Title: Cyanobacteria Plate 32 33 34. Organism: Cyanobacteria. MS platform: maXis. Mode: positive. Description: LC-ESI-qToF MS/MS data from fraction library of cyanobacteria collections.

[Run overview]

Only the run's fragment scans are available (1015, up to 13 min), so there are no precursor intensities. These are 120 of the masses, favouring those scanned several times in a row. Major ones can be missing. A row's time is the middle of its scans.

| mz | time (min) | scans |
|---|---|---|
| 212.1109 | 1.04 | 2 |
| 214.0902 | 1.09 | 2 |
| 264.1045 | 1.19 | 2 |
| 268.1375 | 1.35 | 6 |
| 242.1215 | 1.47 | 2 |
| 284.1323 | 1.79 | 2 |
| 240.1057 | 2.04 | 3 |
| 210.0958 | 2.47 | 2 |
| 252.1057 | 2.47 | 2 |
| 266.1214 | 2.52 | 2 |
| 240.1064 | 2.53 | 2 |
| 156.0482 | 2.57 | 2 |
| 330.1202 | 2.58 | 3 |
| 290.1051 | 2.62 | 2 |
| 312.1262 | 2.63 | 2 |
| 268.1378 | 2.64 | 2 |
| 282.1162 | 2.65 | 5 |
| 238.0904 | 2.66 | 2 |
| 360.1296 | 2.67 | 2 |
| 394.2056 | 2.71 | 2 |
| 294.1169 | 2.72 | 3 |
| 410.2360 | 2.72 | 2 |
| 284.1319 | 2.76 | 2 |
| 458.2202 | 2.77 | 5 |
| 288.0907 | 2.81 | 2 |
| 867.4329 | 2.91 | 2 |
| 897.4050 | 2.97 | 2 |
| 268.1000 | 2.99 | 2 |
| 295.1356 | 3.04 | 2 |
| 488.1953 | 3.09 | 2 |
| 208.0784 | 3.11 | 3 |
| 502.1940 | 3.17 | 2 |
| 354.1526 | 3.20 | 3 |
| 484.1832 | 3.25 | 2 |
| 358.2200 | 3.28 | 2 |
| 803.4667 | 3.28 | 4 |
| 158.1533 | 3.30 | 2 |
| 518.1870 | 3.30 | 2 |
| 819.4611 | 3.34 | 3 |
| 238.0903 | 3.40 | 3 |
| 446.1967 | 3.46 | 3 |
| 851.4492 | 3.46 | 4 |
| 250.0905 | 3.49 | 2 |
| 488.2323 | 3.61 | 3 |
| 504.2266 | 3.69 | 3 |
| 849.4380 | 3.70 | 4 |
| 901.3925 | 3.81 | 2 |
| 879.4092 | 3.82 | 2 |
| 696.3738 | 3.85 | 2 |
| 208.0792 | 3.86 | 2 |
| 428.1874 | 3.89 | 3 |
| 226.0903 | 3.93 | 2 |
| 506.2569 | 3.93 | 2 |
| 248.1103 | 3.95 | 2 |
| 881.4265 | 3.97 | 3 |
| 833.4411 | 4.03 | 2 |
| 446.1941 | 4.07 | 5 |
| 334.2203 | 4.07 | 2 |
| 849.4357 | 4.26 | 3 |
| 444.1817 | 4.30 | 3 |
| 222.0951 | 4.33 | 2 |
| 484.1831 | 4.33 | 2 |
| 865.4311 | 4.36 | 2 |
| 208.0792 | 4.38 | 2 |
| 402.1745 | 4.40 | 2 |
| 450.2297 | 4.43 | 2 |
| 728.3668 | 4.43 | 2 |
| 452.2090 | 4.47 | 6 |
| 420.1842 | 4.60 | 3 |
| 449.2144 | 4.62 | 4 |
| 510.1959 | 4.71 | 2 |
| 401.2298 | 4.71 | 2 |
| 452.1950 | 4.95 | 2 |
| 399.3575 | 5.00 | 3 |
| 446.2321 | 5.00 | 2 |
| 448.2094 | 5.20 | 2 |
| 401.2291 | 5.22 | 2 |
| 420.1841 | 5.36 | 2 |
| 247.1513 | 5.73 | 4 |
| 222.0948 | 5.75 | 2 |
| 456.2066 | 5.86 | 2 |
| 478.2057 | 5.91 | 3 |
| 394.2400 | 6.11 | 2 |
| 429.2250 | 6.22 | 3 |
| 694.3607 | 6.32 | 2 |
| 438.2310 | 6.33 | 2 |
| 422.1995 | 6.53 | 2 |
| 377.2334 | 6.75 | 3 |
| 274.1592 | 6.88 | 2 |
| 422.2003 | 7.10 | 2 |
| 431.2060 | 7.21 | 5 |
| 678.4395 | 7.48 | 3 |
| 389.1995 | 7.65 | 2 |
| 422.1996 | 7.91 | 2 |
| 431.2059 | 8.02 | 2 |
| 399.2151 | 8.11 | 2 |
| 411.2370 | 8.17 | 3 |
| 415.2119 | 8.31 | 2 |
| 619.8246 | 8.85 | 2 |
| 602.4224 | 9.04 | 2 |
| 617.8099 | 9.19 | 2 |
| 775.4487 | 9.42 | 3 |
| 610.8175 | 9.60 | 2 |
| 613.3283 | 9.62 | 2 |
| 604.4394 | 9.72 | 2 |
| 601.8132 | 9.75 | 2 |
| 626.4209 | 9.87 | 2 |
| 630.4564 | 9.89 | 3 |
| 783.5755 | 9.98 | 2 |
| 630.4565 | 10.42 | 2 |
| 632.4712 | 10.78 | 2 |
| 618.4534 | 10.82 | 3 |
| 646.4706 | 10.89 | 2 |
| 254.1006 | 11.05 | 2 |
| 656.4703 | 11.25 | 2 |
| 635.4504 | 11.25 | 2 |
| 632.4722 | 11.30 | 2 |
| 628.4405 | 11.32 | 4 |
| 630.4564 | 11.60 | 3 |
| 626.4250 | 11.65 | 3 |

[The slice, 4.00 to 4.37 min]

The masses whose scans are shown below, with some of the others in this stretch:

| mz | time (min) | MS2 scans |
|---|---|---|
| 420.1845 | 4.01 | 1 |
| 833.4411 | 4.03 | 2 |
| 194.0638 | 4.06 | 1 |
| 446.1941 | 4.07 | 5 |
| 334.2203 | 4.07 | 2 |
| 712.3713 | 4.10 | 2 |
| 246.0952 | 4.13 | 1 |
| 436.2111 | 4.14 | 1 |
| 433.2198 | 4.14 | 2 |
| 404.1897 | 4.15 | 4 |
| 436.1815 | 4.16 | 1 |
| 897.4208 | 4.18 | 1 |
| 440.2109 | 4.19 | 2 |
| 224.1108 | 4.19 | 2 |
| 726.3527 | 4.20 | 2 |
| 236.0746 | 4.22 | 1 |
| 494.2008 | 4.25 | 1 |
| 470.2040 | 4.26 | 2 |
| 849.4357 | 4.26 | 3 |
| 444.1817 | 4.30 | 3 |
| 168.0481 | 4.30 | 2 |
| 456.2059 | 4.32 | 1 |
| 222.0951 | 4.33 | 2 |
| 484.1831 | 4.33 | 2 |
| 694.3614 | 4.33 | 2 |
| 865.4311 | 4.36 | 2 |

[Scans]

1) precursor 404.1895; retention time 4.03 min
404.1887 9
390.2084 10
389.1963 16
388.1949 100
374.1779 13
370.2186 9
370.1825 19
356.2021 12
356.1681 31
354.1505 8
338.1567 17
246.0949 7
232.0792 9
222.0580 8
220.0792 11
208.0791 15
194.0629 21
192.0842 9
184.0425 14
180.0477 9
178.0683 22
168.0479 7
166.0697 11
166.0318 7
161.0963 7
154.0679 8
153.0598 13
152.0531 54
Candidate ion formulas, none certain: C22H30NO4S+ 0.58. The first would be C22H29NO4S as [M+H]+. If C22H30NO4S+: peaks explained: 374.1779 C21H28NO3S+, 356.1681 C21H26NO2S+, 338.1567 C21H24NOS+, 220.0792 C12H14NOS+, 194.0629 C10H12NOS+, 184.0425 C8H10NO2S+. Neutral losses: CH2O to 374.1779.

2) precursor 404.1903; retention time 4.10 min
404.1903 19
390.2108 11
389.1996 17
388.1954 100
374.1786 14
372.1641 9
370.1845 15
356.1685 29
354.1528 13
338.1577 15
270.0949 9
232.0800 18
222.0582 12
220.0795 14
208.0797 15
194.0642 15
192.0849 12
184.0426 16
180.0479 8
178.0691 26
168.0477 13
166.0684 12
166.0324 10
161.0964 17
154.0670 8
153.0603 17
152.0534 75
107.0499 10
Candidate ion formulas, none certain: C22H30NO4S+ 0.61. The first would be C22H29NO4S as [M+H]+. If C22H30NO4S+: peaks explained: 356.1685 C21H26NO2S+, 232.0800 C13H14NOS+, 184.0426 C8H10NO2S+, 161.0964 C11H13O+. Neutral losses: CH2O to 374.1786.

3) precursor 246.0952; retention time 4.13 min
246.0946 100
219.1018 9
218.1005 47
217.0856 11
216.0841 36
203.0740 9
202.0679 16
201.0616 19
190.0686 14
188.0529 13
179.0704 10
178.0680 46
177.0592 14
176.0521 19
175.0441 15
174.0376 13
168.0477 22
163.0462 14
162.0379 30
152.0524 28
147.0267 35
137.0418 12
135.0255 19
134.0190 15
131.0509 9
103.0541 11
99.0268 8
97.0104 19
Fragment formulas: 218.1005 C13H16NS+, 216.0841 C13H14NS+, 162.0379 C9H8NS+, 147.0267 C9H7S+. Best ion formula, uncertain: C14H16NOS+.

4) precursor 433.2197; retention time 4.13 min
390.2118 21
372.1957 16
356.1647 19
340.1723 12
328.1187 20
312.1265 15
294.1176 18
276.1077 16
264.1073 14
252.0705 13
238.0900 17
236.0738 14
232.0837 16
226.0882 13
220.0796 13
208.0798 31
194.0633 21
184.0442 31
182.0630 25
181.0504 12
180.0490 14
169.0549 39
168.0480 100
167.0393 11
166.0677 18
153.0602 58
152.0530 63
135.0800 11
Neutral losses: HNCO to 390.2118.

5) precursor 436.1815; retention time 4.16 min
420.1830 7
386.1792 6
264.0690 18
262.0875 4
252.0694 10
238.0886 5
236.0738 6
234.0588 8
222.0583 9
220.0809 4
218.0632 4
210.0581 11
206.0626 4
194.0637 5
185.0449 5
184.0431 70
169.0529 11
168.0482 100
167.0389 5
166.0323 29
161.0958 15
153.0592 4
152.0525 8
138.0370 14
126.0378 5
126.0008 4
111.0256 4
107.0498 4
Candidate ion formulas, none certain: C22H30NO6S+ 0.08.

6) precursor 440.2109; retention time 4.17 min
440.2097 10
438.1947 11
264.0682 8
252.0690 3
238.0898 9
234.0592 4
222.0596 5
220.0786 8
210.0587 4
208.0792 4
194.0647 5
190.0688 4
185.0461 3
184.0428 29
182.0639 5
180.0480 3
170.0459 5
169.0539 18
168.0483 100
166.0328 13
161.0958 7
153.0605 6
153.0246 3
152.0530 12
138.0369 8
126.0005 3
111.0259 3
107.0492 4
Candidate ion formulas, none certain: C22H34NO6S+ 0.46.

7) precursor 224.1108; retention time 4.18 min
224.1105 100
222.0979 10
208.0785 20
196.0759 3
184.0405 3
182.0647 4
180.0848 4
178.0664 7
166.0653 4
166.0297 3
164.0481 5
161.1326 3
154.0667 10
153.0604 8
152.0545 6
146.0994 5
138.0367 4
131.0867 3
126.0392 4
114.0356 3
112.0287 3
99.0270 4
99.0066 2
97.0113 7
Assigned product ions: 161.1326 C12H17+, 99.0270 C5H7S+, 97.0113 C5H5S+. Best ion formula, uncertain: C12H18NOS+.

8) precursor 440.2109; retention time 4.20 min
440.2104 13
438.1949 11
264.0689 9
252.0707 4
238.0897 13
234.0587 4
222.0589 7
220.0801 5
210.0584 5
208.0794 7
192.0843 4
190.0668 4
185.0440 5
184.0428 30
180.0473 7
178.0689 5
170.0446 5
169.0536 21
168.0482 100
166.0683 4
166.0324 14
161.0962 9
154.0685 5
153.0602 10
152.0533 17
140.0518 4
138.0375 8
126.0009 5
Candidate ion formulas, none certain: C22H34NO6S+ 0.49.

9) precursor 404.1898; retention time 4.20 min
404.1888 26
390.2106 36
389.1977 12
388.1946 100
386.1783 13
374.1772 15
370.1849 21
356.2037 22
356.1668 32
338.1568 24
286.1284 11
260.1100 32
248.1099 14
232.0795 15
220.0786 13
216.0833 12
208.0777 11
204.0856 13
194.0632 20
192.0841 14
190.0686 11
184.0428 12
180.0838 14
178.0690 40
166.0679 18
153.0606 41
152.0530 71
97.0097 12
Candidate ion formulas, none certain: C22H30NO4S+ 0.62. The first would be C22H29NO4S as [M+H]+. If C22H30NO4S+: assigned product ions: 356.1668 C21H26NO2S+, 338.1568 C21H24NOS+, 260.1100 C15H18NOS+. Neutral losses: H2O to 386.1783, CH2O to 374.1772.

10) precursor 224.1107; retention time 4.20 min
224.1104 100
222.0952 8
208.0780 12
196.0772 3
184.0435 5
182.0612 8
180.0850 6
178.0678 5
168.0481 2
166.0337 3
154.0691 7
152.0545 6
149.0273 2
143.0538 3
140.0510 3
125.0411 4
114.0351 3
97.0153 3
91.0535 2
Best ion formula, uncertain: C12H18NOS+.

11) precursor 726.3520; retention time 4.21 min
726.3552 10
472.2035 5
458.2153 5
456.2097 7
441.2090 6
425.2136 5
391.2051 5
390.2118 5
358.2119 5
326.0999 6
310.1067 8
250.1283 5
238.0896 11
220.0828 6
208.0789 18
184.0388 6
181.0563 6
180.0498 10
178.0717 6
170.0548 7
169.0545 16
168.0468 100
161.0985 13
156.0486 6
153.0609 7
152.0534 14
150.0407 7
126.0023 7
Candidate ion formulas, none certain: C36H56NO12S+ 0.09. Low-mass fragments fit 170.0548 C6H8N3O3+.

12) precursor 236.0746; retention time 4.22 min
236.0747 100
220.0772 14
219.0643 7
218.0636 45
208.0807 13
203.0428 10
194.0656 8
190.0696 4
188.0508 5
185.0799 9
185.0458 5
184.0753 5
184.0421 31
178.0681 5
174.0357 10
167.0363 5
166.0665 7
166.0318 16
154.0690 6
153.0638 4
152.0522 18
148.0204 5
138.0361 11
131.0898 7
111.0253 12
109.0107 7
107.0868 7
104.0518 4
Fragment formulas: 218.0636 C12H12NOS+, 184.0421 C8H10NO2S+. C12H14NO2S+; most likely C12H13NO2S as [M+H]+. No structure assigned.
Possible structures for C12H13NO2S [M+H]+ (probability):
  2-but-3-ynylsulfanyl-4,6-dimethylpyridine-3-carboxylic acid, C#CCCSc1nc(C)cc(C)c1C(=O)O, p=10%
  none of these, p=90%

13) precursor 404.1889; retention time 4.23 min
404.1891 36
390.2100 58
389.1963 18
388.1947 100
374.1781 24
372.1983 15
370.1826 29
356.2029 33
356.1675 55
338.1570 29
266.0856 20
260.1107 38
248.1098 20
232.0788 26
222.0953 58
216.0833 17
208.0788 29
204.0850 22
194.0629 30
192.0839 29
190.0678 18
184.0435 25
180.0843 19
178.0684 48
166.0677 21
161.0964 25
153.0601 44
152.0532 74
Neutral losses: CH2O to 374.1781.

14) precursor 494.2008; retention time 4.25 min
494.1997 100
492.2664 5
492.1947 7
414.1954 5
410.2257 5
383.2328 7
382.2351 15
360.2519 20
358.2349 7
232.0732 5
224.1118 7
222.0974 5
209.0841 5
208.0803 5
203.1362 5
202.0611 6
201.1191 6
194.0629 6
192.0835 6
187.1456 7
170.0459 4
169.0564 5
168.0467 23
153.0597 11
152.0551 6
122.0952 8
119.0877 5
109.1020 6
Low-mass fragments fit 109.1020 C8H13+.

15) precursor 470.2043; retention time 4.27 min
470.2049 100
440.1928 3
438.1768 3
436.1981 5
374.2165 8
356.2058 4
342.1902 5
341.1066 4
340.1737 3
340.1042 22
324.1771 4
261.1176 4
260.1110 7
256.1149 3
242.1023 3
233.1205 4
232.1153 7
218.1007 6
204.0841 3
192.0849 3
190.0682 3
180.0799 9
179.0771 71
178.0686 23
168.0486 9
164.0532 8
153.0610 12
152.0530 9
Candidate ion formulas, none certain: C19H36NO10S+ 0.10.

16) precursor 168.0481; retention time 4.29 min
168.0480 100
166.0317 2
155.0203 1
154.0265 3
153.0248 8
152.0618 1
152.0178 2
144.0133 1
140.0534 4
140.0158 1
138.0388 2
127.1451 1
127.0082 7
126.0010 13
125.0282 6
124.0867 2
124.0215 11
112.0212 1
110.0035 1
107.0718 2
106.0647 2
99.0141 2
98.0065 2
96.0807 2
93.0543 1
Assigned ions: 126.0010 C5H4NOS+, 124.0215 C6H6NS+, 112.0212 C5H6NS+, 106.0647 C7H8N+, 98.0065 C4H4NS+, 96.0807 C6H10N+. Composition C8H10NOS+; not identified further. Class: Azoles.

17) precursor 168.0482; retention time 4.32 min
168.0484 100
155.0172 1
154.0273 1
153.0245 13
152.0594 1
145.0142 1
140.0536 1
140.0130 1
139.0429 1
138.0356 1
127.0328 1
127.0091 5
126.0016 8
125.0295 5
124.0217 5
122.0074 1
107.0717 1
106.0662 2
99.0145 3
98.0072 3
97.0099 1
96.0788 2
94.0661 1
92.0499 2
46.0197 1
Assigned ions: 126.0016 C5H4NOS+, 124.0217 C6H6NS+. C8H10NOS+; most likely C8H9NOS as [M+H]+. No structure assigned. Class: Azoles.
Possible structures for C8H9NOS [M+H]+ (probability):
  2-(2-methylcyclopropyl)-1,3-thiazole-5-carbaldehyde, CC1CC1c1ncc(C=O)s1, p=18%
  2-(2-methylcyclopropyl)-1,3-thiazole-4-carbaldehyde, CC1CC1c1nc(C=O)cs1, p=4%
  2-(cyclopropylmethyl)-1,3-thiazole-5-carbaldehyde, O=Cc1cnc(CC2CC2)s1, p=3%
  none of these, p=75%

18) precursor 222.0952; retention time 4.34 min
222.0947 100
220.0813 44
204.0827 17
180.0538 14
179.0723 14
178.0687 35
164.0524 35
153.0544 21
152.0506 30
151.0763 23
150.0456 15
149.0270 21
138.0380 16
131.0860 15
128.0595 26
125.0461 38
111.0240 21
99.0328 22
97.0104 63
Low-mass fragments fit 131.0860 C10H11+.

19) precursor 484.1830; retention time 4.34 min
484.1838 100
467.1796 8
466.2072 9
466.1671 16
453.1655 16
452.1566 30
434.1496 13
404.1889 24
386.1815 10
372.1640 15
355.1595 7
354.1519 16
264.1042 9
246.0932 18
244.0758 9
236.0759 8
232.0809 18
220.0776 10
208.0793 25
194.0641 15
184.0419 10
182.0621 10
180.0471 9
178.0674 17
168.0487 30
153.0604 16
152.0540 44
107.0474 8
Neutral losses: CH4O to 452.1566.

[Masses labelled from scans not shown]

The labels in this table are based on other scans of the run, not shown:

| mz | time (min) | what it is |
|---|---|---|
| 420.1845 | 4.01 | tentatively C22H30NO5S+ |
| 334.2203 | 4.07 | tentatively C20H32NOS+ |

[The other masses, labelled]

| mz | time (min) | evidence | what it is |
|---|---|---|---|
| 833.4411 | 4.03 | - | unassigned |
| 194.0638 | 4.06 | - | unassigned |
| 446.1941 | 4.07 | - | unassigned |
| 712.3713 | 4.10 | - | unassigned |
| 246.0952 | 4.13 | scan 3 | tentatively C14H16NOS+ |
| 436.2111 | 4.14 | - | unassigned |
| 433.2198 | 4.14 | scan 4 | unassigned |
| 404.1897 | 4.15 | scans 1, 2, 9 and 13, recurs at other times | unassigned (perhaps background, or a peak's tail) |
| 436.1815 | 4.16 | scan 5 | unassigned |
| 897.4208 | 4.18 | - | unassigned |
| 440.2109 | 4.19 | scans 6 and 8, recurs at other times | unassigned (perhaps background, or a peak's tail) |
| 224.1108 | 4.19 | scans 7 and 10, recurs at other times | tentatively C12H18NOS+ (perhaps background, or a peak's tail) |
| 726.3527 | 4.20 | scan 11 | unassigned |
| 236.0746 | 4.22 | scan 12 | probably C12H13NO2S [M+H]+ |
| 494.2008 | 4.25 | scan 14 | unassigned |
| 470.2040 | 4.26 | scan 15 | unassigned |
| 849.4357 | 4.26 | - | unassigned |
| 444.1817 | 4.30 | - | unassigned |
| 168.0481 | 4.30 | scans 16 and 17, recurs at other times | probably C8H9NOS [M+H]+ (perhaps background, or a peak's tail) |
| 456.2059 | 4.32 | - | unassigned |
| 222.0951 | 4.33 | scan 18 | unassigned |
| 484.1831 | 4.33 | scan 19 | unassigned |
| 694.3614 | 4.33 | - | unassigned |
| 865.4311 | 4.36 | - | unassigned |